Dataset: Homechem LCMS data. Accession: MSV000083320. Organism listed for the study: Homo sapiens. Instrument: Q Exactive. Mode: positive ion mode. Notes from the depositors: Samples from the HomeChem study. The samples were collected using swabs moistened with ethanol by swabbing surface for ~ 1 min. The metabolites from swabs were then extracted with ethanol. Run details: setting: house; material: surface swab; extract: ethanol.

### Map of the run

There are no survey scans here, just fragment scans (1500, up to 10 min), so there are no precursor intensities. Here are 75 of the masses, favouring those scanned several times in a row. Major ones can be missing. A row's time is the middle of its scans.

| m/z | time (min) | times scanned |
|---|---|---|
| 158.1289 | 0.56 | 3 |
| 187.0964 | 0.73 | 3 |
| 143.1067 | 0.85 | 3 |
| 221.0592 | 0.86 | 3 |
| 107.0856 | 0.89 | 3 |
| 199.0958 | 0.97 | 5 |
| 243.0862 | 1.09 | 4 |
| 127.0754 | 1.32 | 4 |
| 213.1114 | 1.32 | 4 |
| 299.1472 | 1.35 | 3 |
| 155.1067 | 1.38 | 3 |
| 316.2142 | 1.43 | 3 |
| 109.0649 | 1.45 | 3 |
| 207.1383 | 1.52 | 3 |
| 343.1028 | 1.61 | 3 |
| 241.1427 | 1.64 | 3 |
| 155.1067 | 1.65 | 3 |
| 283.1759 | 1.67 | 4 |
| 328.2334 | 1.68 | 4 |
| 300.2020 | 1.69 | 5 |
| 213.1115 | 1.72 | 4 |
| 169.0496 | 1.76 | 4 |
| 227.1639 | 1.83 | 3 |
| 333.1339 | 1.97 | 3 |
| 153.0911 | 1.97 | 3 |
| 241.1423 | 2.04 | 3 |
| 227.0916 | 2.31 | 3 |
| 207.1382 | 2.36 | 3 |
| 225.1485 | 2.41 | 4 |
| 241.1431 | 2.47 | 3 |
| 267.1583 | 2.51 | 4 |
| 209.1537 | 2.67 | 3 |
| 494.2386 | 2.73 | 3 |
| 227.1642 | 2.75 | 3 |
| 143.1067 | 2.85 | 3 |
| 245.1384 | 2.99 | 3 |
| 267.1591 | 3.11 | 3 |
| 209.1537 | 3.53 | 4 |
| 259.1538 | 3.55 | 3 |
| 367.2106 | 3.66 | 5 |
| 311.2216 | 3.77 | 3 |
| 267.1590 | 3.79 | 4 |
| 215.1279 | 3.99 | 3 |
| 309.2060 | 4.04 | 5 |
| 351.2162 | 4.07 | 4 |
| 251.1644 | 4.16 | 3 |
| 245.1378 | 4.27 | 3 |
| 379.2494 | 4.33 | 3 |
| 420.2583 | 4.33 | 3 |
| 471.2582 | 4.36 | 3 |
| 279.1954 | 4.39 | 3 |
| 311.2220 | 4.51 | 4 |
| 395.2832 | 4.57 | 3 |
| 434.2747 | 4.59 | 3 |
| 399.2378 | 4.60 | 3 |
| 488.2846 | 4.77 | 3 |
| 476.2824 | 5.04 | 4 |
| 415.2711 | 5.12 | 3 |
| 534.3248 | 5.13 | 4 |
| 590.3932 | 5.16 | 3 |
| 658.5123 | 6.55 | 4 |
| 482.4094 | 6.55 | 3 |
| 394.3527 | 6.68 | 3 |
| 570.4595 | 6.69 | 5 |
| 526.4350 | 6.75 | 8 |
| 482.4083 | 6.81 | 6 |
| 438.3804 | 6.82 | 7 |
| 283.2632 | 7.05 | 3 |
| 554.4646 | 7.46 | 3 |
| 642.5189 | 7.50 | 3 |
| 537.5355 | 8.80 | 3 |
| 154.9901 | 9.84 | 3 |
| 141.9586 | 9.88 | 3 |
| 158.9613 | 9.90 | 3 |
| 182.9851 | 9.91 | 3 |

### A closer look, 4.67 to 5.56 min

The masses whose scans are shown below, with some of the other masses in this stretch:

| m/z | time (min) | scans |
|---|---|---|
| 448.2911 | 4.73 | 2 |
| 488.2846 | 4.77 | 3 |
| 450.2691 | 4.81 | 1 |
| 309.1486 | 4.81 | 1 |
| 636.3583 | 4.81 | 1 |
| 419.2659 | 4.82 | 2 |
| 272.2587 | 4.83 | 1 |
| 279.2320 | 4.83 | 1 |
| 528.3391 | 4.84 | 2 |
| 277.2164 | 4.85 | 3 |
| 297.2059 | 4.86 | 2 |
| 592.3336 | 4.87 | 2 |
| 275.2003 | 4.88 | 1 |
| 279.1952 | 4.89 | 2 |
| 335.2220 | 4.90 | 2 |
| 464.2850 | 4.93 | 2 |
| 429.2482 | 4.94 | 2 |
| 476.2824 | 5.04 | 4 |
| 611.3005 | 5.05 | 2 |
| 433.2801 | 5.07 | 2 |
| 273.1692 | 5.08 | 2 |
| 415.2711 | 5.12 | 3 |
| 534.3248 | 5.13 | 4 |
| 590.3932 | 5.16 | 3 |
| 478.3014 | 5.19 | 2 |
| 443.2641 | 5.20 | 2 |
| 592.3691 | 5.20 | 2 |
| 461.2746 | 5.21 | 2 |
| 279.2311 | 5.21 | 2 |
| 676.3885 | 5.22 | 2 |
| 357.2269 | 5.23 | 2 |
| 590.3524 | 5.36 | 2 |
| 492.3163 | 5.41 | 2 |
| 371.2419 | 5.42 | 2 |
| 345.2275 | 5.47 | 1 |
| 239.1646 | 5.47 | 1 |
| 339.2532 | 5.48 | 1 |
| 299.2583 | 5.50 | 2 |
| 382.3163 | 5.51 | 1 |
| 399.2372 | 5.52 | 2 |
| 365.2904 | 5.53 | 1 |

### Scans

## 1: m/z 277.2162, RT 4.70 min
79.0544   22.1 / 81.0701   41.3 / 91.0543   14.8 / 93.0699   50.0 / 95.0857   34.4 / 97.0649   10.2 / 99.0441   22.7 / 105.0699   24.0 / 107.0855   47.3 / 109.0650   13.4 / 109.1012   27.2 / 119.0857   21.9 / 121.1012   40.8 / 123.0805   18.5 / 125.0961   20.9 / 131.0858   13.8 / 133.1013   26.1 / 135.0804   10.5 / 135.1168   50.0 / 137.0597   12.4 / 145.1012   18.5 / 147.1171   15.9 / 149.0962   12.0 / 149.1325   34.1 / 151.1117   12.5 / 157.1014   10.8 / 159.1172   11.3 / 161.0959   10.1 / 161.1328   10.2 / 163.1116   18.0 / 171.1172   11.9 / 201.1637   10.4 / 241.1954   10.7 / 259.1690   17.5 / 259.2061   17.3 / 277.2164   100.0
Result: Ion formula C18H29O2+; adduct and structure open.
Fragment ions: 79.0544 C6H7+; 81.0701 C6H9+; 91.0543 C7H7+; 93.0699 C7H9+; 95.0857 C7H11+; 97.0649 C6H9O+; 99.0441 C5H7O2+; 105.0699 C8H9+; 107.0855 C8H11+; 109.0650 C7H9O+; 109.1012 C8H13+; 119.0857 C9H11+; 121.1012 C9H13+; 123.0805 C8H11O+; 131.0858 C10H11+; 133.1013 C10H13+; 135.1168 C10H15+; 137.0597 C8H9O2+; 145.1012 C11H13+; 147.1171 C11H15+; 149.0962 C10H13O+; 149.1325 C11H17+; 151.1117 C10H15O+; 159.1172 C12H15+; 161.0959 C11H13O+; 161.1328 C12H17+; 163.1116 C11H15O+; 201.1637 C15H21+; 241.1954 C18H25+; 259.2061 C18H27O+; 277.2164 C18H29O2+ precursor

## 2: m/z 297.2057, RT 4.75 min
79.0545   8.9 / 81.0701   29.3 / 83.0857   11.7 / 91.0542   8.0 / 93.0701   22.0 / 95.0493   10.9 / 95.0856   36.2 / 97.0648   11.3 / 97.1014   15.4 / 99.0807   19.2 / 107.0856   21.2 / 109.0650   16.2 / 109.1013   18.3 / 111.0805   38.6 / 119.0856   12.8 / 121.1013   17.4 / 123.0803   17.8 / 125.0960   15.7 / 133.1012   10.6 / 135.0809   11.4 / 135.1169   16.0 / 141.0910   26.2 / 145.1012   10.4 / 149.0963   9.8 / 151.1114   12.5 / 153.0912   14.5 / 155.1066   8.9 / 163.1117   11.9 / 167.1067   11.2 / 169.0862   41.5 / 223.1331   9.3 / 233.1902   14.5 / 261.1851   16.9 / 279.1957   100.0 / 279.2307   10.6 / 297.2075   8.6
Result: Ion C17H29O4+, likely [M+H]+ of C17H28O4; structure open.
Fragment ions: 79.0545 C6H7+; 81.0701 C6H9+; 83.0857 C6H11+; 91.0542 C7H7+; 93.0701 C7H9+; 95.0493 C6H7O+; 95.0856 C7H11+; 97.0648 C6H9O+; 97.1014 C7H13+; 99.0807 C6H11O+; 107.0856 C8H11+; 109.0650 C7H9O+; 109.1013 C8H13+; 111.0805 C7H11O+; 119.0856 C9H11+; 121.1013 C9H13+; 123.0803 C8H11O+; 133.1012 C10H13+; 135.1169 C10H15+; 141.0910 C8H13O2+; 145.1012 C11H13+; 149.0963 C10H13O+; 151.1114 C10H15O+; 153.0912 C9H13O2+; 155.1066 C9H15O2+; 163.1117 C11H15O+; 167.1067 C10H15O2+; 169.0862 C9H13O3+; 223.1331 C13H19O3+; 233.1902 C16H25O+; 261.1851 C17H25O2+; 279.1957 C17H27O3+; 297.2075 C17H29O4+ precursor

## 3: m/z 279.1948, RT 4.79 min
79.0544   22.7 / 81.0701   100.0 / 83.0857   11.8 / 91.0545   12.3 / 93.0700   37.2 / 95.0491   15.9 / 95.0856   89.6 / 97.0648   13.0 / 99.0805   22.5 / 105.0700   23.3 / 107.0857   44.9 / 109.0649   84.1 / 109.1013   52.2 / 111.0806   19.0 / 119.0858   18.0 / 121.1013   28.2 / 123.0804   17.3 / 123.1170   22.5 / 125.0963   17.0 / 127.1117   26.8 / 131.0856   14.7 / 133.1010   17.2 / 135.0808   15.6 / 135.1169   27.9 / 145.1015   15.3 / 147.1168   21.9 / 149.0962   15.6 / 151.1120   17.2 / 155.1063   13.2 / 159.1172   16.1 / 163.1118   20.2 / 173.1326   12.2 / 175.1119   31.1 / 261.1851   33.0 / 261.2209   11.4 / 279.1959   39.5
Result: Appears at about the same time as scan 2, and the two masses fit one molecule, C17H28O4, as [M+H]+ there and [M+H-H2O]+ here. That would make the ion C17H27O3+.
Fragment ions: 79.0544 C6H7+; 81.0701 C6H9+; 83.0857 C6H11+; 91.0545 C7H7+; 93.0700 C7H9+; 95.0491 C6H7O+; 95.0856 C7H11+; 97.0648 C6H9O+; 99.0805 C6H11O+; 105.0700 C8H9+; 107.0857 C8H11+; 109.0649 C7H9O+; 109.1013 C8H13+; 111.0806 C7H11O+; 119.0858 C9H11+; 121.1013 C9H13+; 123.0804 C8H11O+; 123.1170 C9H15+; 127.1117 C8H15O+; 131.0856 C10H11+; 133.1010 C10H13+; 135.1169 C10H15+; 145.1015 C11H13+; 147.1168 C11H15+; 149.0962 C10H13O+; 151.1120 C10H15O+; 155.1063 C9H15O2+; 159.1172 C12H15+; 163.1118 C11H15O+; 173.1326 C13H17+; 175.1119 C12H15O+; 261.1851 C17H25O2+; 279.1959 C17H27O3+ precursor

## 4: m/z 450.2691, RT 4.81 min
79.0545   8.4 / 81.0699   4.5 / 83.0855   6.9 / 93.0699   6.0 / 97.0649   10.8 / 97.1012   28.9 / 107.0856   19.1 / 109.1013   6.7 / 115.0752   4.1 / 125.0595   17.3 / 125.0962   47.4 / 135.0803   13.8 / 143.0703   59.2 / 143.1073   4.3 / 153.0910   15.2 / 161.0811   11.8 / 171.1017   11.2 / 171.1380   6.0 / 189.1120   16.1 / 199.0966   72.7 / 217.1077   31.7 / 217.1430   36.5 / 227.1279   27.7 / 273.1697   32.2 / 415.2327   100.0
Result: Ion C21H40NO9+, likely [M+NH4]+ of C21H36O9; structure open.
Fragment ions: 79.0545 C6H7+; 81.0699 C6H9+; 83.0855 C6H11+; 93.0699 C7H9+; 97.0649 C6H9O+; 97.1012 C7H13+; 107.0856 C8H11+; 109.1013 C8H13+; 115.0752 C6H11O2+; 125.0595 C7H9O2+; 143.0703 C7H11O3+; 143.1073 C8H15O2+; 153.0910 C9H13O2+; 161.0811 C7H13O4+; 171.1017 C9H15O3+; 171.1380 C10H19O2+; 189.1120 C9H17O4+; 199.0966 C10H15O4+; 217.1077 C10H17O5+; 217.1430 C11H21O4+; 227.1279 C12H19O4+; 273.1697 C14H25O5+; 415.2327 C21H35O8+

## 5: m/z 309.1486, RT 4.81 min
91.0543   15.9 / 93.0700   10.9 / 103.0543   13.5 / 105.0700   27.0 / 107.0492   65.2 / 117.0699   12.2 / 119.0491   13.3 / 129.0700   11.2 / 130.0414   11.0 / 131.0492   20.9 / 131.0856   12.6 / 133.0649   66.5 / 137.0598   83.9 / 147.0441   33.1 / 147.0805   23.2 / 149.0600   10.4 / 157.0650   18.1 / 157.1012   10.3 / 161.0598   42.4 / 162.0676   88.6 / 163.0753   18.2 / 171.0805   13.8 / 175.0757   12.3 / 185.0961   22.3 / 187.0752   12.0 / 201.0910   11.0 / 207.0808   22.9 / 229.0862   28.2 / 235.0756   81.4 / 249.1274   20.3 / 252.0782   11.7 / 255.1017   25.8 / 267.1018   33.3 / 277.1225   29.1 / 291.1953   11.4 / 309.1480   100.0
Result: Ion formula C20H21O3+; adduct and structure open.
Fragment ions: 91.0543 C7H7+; 93.0700 C7H9+; 103.0543 C8H7+; 105.0700 C8H9+; 107.0492 C7H7O+; 117.0699 C9H9+; 119.0491 C8H7O+; 129.0700 C10H9+; 130.0414 C9H6O+•; 131.0492 C9H7O+; 131.0856 C10H11+; 133.0649 C9H9O+; 137.0598 C8H9O2+; 147.0441 C9H7O2+; 147.0805 C10H11O+; 149.0600 C9H9O2+; 157.0650 C11H9O+; 157.1012 C12H13+; 161.0598 C10H9O2+; 162.0676 C10H10O2+•; 163.0753 C10H11O2+; 171.0805 C12H11O+; 175.0757 C11H11O2+; 185.0961 C13H13O+; 187.0752 C12H11O2+; 201.0910 C13H13O2+; 207.0808 C15H11O+; 229.0862 C14H13O3+; 235.0756 C16H11O2+; 249.1274 C18H17O+; 252.0782 C16H12O3+•; 255.1017 C16H15O3+; 267.1018 C17H15O3+; 277.1225 C19H17O2+; 309.1480 C20H21O3+ precursor

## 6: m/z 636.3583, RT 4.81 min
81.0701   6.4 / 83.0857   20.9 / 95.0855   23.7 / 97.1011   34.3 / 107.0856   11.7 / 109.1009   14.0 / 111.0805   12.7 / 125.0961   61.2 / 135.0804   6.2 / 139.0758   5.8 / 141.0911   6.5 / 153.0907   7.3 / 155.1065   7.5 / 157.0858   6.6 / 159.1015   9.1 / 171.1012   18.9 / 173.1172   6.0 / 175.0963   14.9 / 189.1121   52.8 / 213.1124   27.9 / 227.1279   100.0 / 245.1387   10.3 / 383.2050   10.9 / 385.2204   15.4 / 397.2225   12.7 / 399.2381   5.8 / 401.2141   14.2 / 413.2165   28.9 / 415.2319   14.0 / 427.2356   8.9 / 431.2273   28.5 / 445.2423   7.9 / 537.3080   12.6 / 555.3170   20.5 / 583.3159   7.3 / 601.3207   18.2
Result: Ion C30H54NO13+, likely [M+NH4]+ of C30H50O13; structure open.
Fragment ions: 81.0701 C6H9+; 83.0857 C6H11+; 95.0855 C7H11+; 97.1011 C7H13+; 107.0856 C8H11+; 109.1009 C8H13+; 111.0805 C7H11O+; 139.0758 C8H11O2+; 141.0911 C8H13O2+; 153.0907 C9H13O2+; 155.1065 C9H15O2+; 157.0858 C8H13O3+; 159.1015 C8H15O3+; 171.1012 C9H15O3+; 173.1172 C9H17O3+; 175.0963 C8H15O4+; 189.1121 C9H17O4+; 213.1124 C11H17O4+; 227.1279 C12H19O4+; 245.1387 C12H21O5+; 397.2225 C21H33O7+; 399.2381 C21H35O7+; 413.2165 C21H33O8+; 415.2319 C21H35O8+; 431.2273 C21H35O9+; 445.2423 C22H37O9+; 555.3170 C29H47O10+; 601.3207 C30H49O12+

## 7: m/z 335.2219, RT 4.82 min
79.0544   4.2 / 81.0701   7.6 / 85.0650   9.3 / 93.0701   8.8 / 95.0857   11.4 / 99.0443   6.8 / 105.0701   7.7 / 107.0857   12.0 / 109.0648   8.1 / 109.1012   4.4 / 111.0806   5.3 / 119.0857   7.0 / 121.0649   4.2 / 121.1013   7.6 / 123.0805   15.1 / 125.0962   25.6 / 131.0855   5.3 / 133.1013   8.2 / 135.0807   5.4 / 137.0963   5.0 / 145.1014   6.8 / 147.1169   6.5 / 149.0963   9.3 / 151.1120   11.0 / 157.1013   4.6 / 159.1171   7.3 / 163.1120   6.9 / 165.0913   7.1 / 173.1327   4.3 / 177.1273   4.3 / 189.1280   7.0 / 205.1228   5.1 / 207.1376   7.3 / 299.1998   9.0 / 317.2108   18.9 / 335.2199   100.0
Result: Ion formula C20H31O4+; adduct and structure open.
Fragment ions: 79.0544 C6H7+; 81.0701 C6H9+; 85.0650 C5H9O+; 93.0701 C7H9+; 95.0857 C7H11+; 99.0443 C5H7O2+; 105.0701 C8H9+; 107.0857 C8H11+; 109.0648 C7H9O+; 109.1012 C8H13+; 111.0806 C7H11O+; 119.0857 C9H11+; 121.0649 C8H9O+; 121.1013 C9H13+; 123.0805 C8H11O+; 131.0855 C10H11+; 133.1013 C10H13+; 137.0963 C9H13O+; 145.1014 C11H13+; 147.1169 C11H15+; 149.0963 C10H13O+; 151.1120 C10H15O+; 157.1013 C12H13+; 159.1171 C12H15+; 163.1120 C11H15O+; 165.0913 C10H13O2+; 173.1327 C13H17+; 177.1273 C12H17O+; 189.1280 C13H17O+; 205.1228 C13H17O2+; 207.1376 C13H19O2+; 299.1998 C20H27O2+; 317.2108 C20H29O3+; 335.2199 C20H31O4+ precursor

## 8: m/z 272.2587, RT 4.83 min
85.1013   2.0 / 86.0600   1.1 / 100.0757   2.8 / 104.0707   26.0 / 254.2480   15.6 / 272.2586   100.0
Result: Ion C16H34NO2+, likely [M+H]+ of C16H33NO2; structure open.
Fragment ions: 85.1013 C6H13+; 86.0600 C4H8NO+; 100.0757 C5H10NO+; 104.0707 C4H10NO2+; 254.2480 C16H32NO+; 272.2586 C16H34NO2+ precursor
Structure candidates for C16H33NO2 [M+H]+, most likely first: 45% 2-(Dodecyldimethylammonio)acetate, CCCCCCCCCCCC[N+](C)(C)CC(=O)[O-]; 6% 4-dodecyl-4-oxidomorpholin-4-ium, CCCCCCCCCCCC[N+]1([O-])CCOCC1; 49% something else

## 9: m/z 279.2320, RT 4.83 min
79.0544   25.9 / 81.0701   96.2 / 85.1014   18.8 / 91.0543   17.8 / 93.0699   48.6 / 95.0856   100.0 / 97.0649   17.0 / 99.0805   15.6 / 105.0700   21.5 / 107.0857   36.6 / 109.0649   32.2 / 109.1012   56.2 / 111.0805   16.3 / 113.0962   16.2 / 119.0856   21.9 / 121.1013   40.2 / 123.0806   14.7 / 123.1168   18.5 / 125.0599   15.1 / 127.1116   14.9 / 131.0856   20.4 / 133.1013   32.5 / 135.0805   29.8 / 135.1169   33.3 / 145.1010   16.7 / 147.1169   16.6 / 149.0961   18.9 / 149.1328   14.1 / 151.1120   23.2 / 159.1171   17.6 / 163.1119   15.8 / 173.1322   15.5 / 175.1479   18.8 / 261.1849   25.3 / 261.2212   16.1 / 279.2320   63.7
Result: Ion formula C18H31O2+; adduct and structure open.
Fragment ions: 79.0544 C6H7+; 81.0701 C6H9+; 85.1014 C6H13+; 91.0543 C7H7+; 93.0699 C7H9+; 95.0856 C7H11+; 97.0649 C6H9O+; 99.0805 C6H11O+; 105.0700 C8H9+; 107.0857 C8H11+; 109.0649 C7H9O+; 109.1012 C8H13+; 111.0805 C7H11O+; 113.0962 C7H13O+; 119.0856 C9H11+; 121.1013 C9H13+; 123.0806 C8H11O+; 123.1168 C9H15+; 125.0599 C7H9O2+; 127.1116 C8H15O+; 131.0856 C10H11+; 133.1013 C10H13+; 135.1169 C10H15+; 145.1010 C11H13+; 147.1169 C11H15+; 149.0961 C10H13O+; 149.1328 C11H17+; 151.1120 C10H15O+; 163.1119 C11H15O+; 175.1479 C13H19+; 261.2212 C18H29O+; 279.2320 C18H31O2+ precursor

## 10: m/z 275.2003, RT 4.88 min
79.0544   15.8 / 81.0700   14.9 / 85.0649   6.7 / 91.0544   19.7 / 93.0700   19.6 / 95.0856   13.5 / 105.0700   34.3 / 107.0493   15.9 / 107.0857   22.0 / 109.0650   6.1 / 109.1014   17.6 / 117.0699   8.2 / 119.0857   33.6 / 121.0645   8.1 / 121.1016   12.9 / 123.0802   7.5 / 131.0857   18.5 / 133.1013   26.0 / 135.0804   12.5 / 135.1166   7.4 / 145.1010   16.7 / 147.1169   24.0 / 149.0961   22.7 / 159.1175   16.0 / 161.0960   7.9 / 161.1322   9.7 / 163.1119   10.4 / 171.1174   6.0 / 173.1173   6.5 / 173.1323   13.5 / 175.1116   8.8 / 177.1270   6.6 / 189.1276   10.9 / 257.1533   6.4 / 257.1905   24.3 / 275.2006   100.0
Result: Ion formula C18H27O2+; adduct and structure open.
Fragment ions: 79.0544 C6H7+; 81.0700 C6H9+; 85.0649 C5H9O+; 91.0544 C7H7+; 93.0700 C7H9+; 95.0856 C7H11+; 105.0700 C8H9+; 107.0493 C7H7O+; 107.0857 C8H11+; 109.0650 C7H9O+; 109.1014 C8H13+; 117.0699 C9H9+; 119.0857 C9H11+; 121.0645 C8H9O+; 121.1016 C9H13+; 123.0802 C8H11O+; 131.0857 C10H11+; 133.1013 C10H13+; 135.1166 C10H15+; 145.1010 C11H13+; 147.1169 C11H15+; 149.0961 C10H13O+; 159.1175 C12H15+; 161.0960 C11H13O+; 161.1322 C12H17+; 163.1119 C11H15O+; 171.1174 C13H15+; 173.1323 C13H17+; 175.1116 C12H15O+; 177.1270 C12H17O+; 189.1276 C13H17O+; 257.1905 C18H25O+; 275.2006 C18H27O2+ precursor

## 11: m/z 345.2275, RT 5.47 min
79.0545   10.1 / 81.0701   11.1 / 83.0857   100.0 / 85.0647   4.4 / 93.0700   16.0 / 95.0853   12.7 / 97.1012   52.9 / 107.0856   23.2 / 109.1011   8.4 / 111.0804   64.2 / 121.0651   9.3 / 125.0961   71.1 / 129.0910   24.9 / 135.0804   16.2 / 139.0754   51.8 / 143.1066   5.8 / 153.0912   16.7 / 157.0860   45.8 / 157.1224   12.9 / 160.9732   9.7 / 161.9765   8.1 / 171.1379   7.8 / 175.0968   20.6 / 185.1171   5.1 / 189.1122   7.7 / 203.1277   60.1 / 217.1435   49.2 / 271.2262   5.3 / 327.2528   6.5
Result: Ion C18H33O6+, likely [M+H]+ of C18H32O6; structure open. Class: Fatty Acyls.
Fragment ions: 79.0545 C6H7+; 81.0701 C6H9+; 83.0857 C6H11+; 85.0647 C5H9O+; 93.0700 C7H9+; 95.0853 C7H11+; 97.1012 C7H13+; 107.0856 C8H11+; 109.1011 C8H13+; 111.0804 C7H11O+; 121.0651 C8H9O+; 129.0910 C7H13O2+; 139.0754 C8H11O2+; 143.1066 C8H15O2+; 153.0912 C9H13O2+; 157.0860 C8H13O3+; 157.1224 C9H17O2+; 171.1379 C10H19O2+; 175.0968 C8H15O4+; 185.1171 C10H17O3+; 189.1122 C9H17O4+; 203.1277 C10H19O4+; 217.1435 C11H21O4+; 271.2262 C16H31O3+

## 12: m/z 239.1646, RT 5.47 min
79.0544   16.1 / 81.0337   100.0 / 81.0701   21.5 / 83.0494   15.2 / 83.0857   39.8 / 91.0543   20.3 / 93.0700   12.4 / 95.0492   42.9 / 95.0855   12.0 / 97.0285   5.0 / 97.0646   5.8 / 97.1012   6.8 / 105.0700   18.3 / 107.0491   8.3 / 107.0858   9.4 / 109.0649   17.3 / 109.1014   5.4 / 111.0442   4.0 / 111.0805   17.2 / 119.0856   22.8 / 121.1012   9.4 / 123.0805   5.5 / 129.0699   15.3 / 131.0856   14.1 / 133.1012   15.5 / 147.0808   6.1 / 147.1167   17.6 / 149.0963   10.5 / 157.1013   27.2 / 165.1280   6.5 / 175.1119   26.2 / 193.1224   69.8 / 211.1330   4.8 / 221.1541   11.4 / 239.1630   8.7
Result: Ion formula C14H23O3+; adduct and structure open.
Fragment ions: 79.0544 C6H7+; 81.0337 C5H5O+; 81.0701 C6H9+; 83.0494 C5H7O+; 83.0857 C6H11+; 91.0543 C7H7+; 93.0700 C7H9+; 95.0492 C6H7O+; 95.0855 C7H11+; 97.0285 C5H5O2+; 97.0646 C6H9O+; 97.1012 C7H13+; 105.0700 C8H9+; 107.0491 C7H7O+; 107.0858 C8H11+; 109.0649 C7H9O+; 109.1014 C8H13+; 111.0442 C6H7O2+; 111.0805 C7H11O+; 119.0856 C9H11+; 121.1012 C9H13+; 123.0805 C8H11O+; 129.0699 C10H9+; 131.0856 C10H11+; 133.1012 C10H13+; 147.1167 C11H15+; 149.0963 C10H13O+; 157.1013 C12H13+; 165.1280 C11H17O+; 175.1119 C12H15O+; 193.1224 C12H17O2+; 211.1330 C12H19O3+; 221.1541 C14H21O2+; 239.1630 C14H23O3+ precursor

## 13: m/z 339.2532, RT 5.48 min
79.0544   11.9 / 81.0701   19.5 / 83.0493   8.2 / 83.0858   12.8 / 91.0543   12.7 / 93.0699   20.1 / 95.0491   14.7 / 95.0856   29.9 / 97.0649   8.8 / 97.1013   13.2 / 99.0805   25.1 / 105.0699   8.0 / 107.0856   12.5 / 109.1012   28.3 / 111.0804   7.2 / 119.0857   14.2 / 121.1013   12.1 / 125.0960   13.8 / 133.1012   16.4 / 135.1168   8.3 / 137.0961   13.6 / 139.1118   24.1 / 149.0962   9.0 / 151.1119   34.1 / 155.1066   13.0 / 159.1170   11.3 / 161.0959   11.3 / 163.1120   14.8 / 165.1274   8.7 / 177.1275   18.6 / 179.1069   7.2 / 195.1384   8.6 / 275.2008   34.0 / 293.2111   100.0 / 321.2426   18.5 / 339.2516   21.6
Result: Ion C20H35O4+, likely [M+H]+ of C20H34O4; structure open.
Fragment ions: 79.0544 C6H7+; 81.0701 C6H9+; 83.0493 C5H7O+; 83.0858 C6H11+; 91.0543 C7H7+; 93.0699 C7H9+; 95.0491 C6H7O+; 95.0856 C7H11+; 97.0649 C6H9O+; 97.1013 C7H13+; 99.0805 C6H11O+; 105.0699 C8H9+; 107.0856 C8H11+; 109.1012 C8H13+; 111.0804 C7H11O+; 119.0857 C9H11+; 121.1013 C9H13+; 133.1012 C10H13+; 135.1168 C10H15+; 137.0961 C9H13O+; 139.1118 C9H15O+; 149.0962 C10H13O+; 151.1119 C10H15O+; 155.1066 C9H15O2+; 159.1170 C12H15+; 161.0959 C11H13O+; 163.1120 C11H15O+; 165.1274 C11H17O+; 177.1275 C12H17O+; 179.1069 C11H15O2+; 195.1384 C12H19O2+; 275.2008 C18H27O2+; 293.2111 C18H29O3+; 321.2426 C20H33O3+; 339.2516 C20H35O4+ precursor

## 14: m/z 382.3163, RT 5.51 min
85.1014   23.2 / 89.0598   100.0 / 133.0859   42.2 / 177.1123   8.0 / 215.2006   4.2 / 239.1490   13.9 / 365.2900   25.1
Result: Ion C19H44NO6+, likely [M+NH4]+ of C19H40O6; structure open.
Fragment ions: 85.1014 C6H13+; 89.0598 C4H9O2+; 133.0859 C6H13O3+; 177.1123 C8H17O4+; 239.1490 C10H23O6+; 365.2900 C19H41O6+

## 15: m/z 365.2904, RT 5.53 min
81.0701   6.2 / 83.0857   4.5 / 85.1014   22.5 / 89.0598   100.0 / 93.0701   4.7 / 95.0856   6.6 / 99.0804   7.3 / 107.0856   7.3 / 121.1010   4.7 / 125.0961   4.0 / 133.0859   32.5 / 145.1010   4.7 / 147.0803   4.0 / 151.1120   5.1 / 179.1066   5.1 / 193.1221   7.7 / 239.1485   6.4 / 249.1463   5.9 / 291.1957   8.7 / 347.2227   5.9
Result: Comes out with scan 14, and the two masses fit one molecule, C19H40O6, as [M+NH4]+ there and [M+H]+ here. That would make the ion C19H41O6+.
Fragment ions: 81.0701 C6H9+; 83.0857 C6H11+; 85.1014 C6H13+; 89.0598 C4H9O2+; 93.0701 C7H9+; 95.0856 C7H11+; 99.0804 C6H11O+; 107.0856 C8H11+; 121.1010 C9H13+; 133.0859 C6H13O3+; 145.1010 C11H13+; 147.0803 C10H11O+; 151.1120 C10H15O+; 179.1066 C11H15O2+; 193.1221 C12H17O2+; 239.1485 C10H23O6+
Structure candidates for C19H40O6 [M+H]+, most likely first: 38% 3,6,9,12,15-Pentaoxatetracosan-1-ol, CCCCCCCCCOCCOCCOCCOCCOCCO; 62% something else

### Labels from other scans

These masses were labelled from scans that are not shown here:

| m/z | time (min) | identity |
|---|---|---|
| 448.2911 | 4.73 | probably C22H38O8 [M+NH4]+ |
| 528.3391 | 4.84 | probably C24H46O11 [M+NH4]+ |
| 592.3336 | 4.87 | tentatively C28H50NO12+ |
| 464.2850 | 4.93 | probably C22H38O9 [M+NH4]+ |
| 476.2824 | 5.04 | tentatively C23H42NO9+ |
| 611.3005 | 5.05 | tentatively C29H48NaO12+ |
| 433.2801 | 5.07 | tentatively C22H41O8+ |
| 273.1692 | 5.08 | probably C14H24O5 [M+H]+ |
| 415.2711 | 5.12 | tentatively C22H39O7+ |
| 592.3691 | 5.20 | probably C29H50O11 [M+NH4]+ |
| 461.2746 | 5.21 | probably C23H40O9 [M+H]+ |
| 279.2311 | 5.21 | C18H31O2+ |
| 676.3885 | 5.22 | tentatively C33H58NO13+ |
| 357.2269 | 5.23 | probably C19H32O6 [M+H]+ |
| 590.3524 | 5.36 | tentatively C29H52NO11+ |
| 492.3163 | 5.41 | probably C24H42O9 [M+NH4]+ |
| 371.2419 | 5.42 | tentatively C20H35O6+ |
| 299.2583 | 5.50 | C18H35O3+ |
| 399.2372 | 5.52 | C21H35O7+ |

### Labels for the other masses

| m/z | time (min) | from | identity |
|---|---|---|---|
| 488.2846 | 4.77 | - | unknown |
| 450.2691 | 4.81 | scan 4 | probably C21H36O9 [M+NH4]+ |
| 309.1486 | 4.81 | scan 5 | C20H21O3+ |
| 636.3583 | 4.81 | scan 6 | probably C30H50O13 [M+NH4]+ |
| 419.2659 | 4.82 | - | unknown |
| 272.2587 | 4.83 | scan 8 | probably C16H33NO2 [M+H]+ |
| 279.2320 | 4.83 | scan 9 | C18H31O2+ |
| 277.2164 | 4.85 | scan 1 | C18H29O2+ |
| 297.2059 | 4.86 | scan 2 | probably C17H28O4 [M+H]+ |
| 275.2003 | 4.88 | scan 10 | C18H27O2+ |
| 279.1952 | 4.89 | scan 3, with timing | probably [M+H-H2O]+ of the molecule that gives 297.2059 (C17H28O4) |
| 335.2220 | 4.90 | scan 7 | C20H31O4+ |
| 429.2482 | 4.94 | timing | probably [M+H-H2O]+ of the molecule that gives 464.2850 (C22H38O9) |
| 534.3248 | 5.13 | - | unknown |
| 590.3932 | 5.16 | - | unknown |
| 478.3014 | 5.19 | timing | probably [M+NH4]+ of the molecule that gives 461.2746 (C23H40O9) |
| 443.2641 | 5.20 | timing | probably [M+H-H2O]+ of the molecule that gives 461.2746 (C23H40O9) |
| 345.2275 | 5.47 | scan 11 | probably C18H32O6 [M+H]+ |
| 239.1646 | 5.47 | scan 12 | C14H23O3+ |
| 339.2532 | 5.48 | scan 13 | probably C20H34O4 [M+H]+ |
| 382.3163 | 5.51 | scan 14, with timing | probably [M+NH4]+ of the molecule that gives 365.2904 (C19H40O6) |
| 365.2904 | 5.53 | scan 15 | probably C19H40O6 [M+H]+ |

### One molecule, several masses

- At 4.86 min, 2 masses probably come from one molecule, C17H28O4: 297.2059 [M+H]+ and 279.1952 [M+H-H2O]+.
- At 4.93 min, 2 masses probably come from one molecule, C22H38O9: 464.2850 [M+NH4]+ and 429.2482 [M+H-H2O]+.
- At 5.21 min, 3 masses probably come from one molecule, C23H40O9: 461.2746 [M+H]+, 478.3014 [M+NH4]+ and 443.2641 [M+H-H2O]+.
- At 5.53 min, 2 masses probably come from one molecule, C19H40O6: 365.2904 [M+H]+ and 382.3163 [M+NH4]+.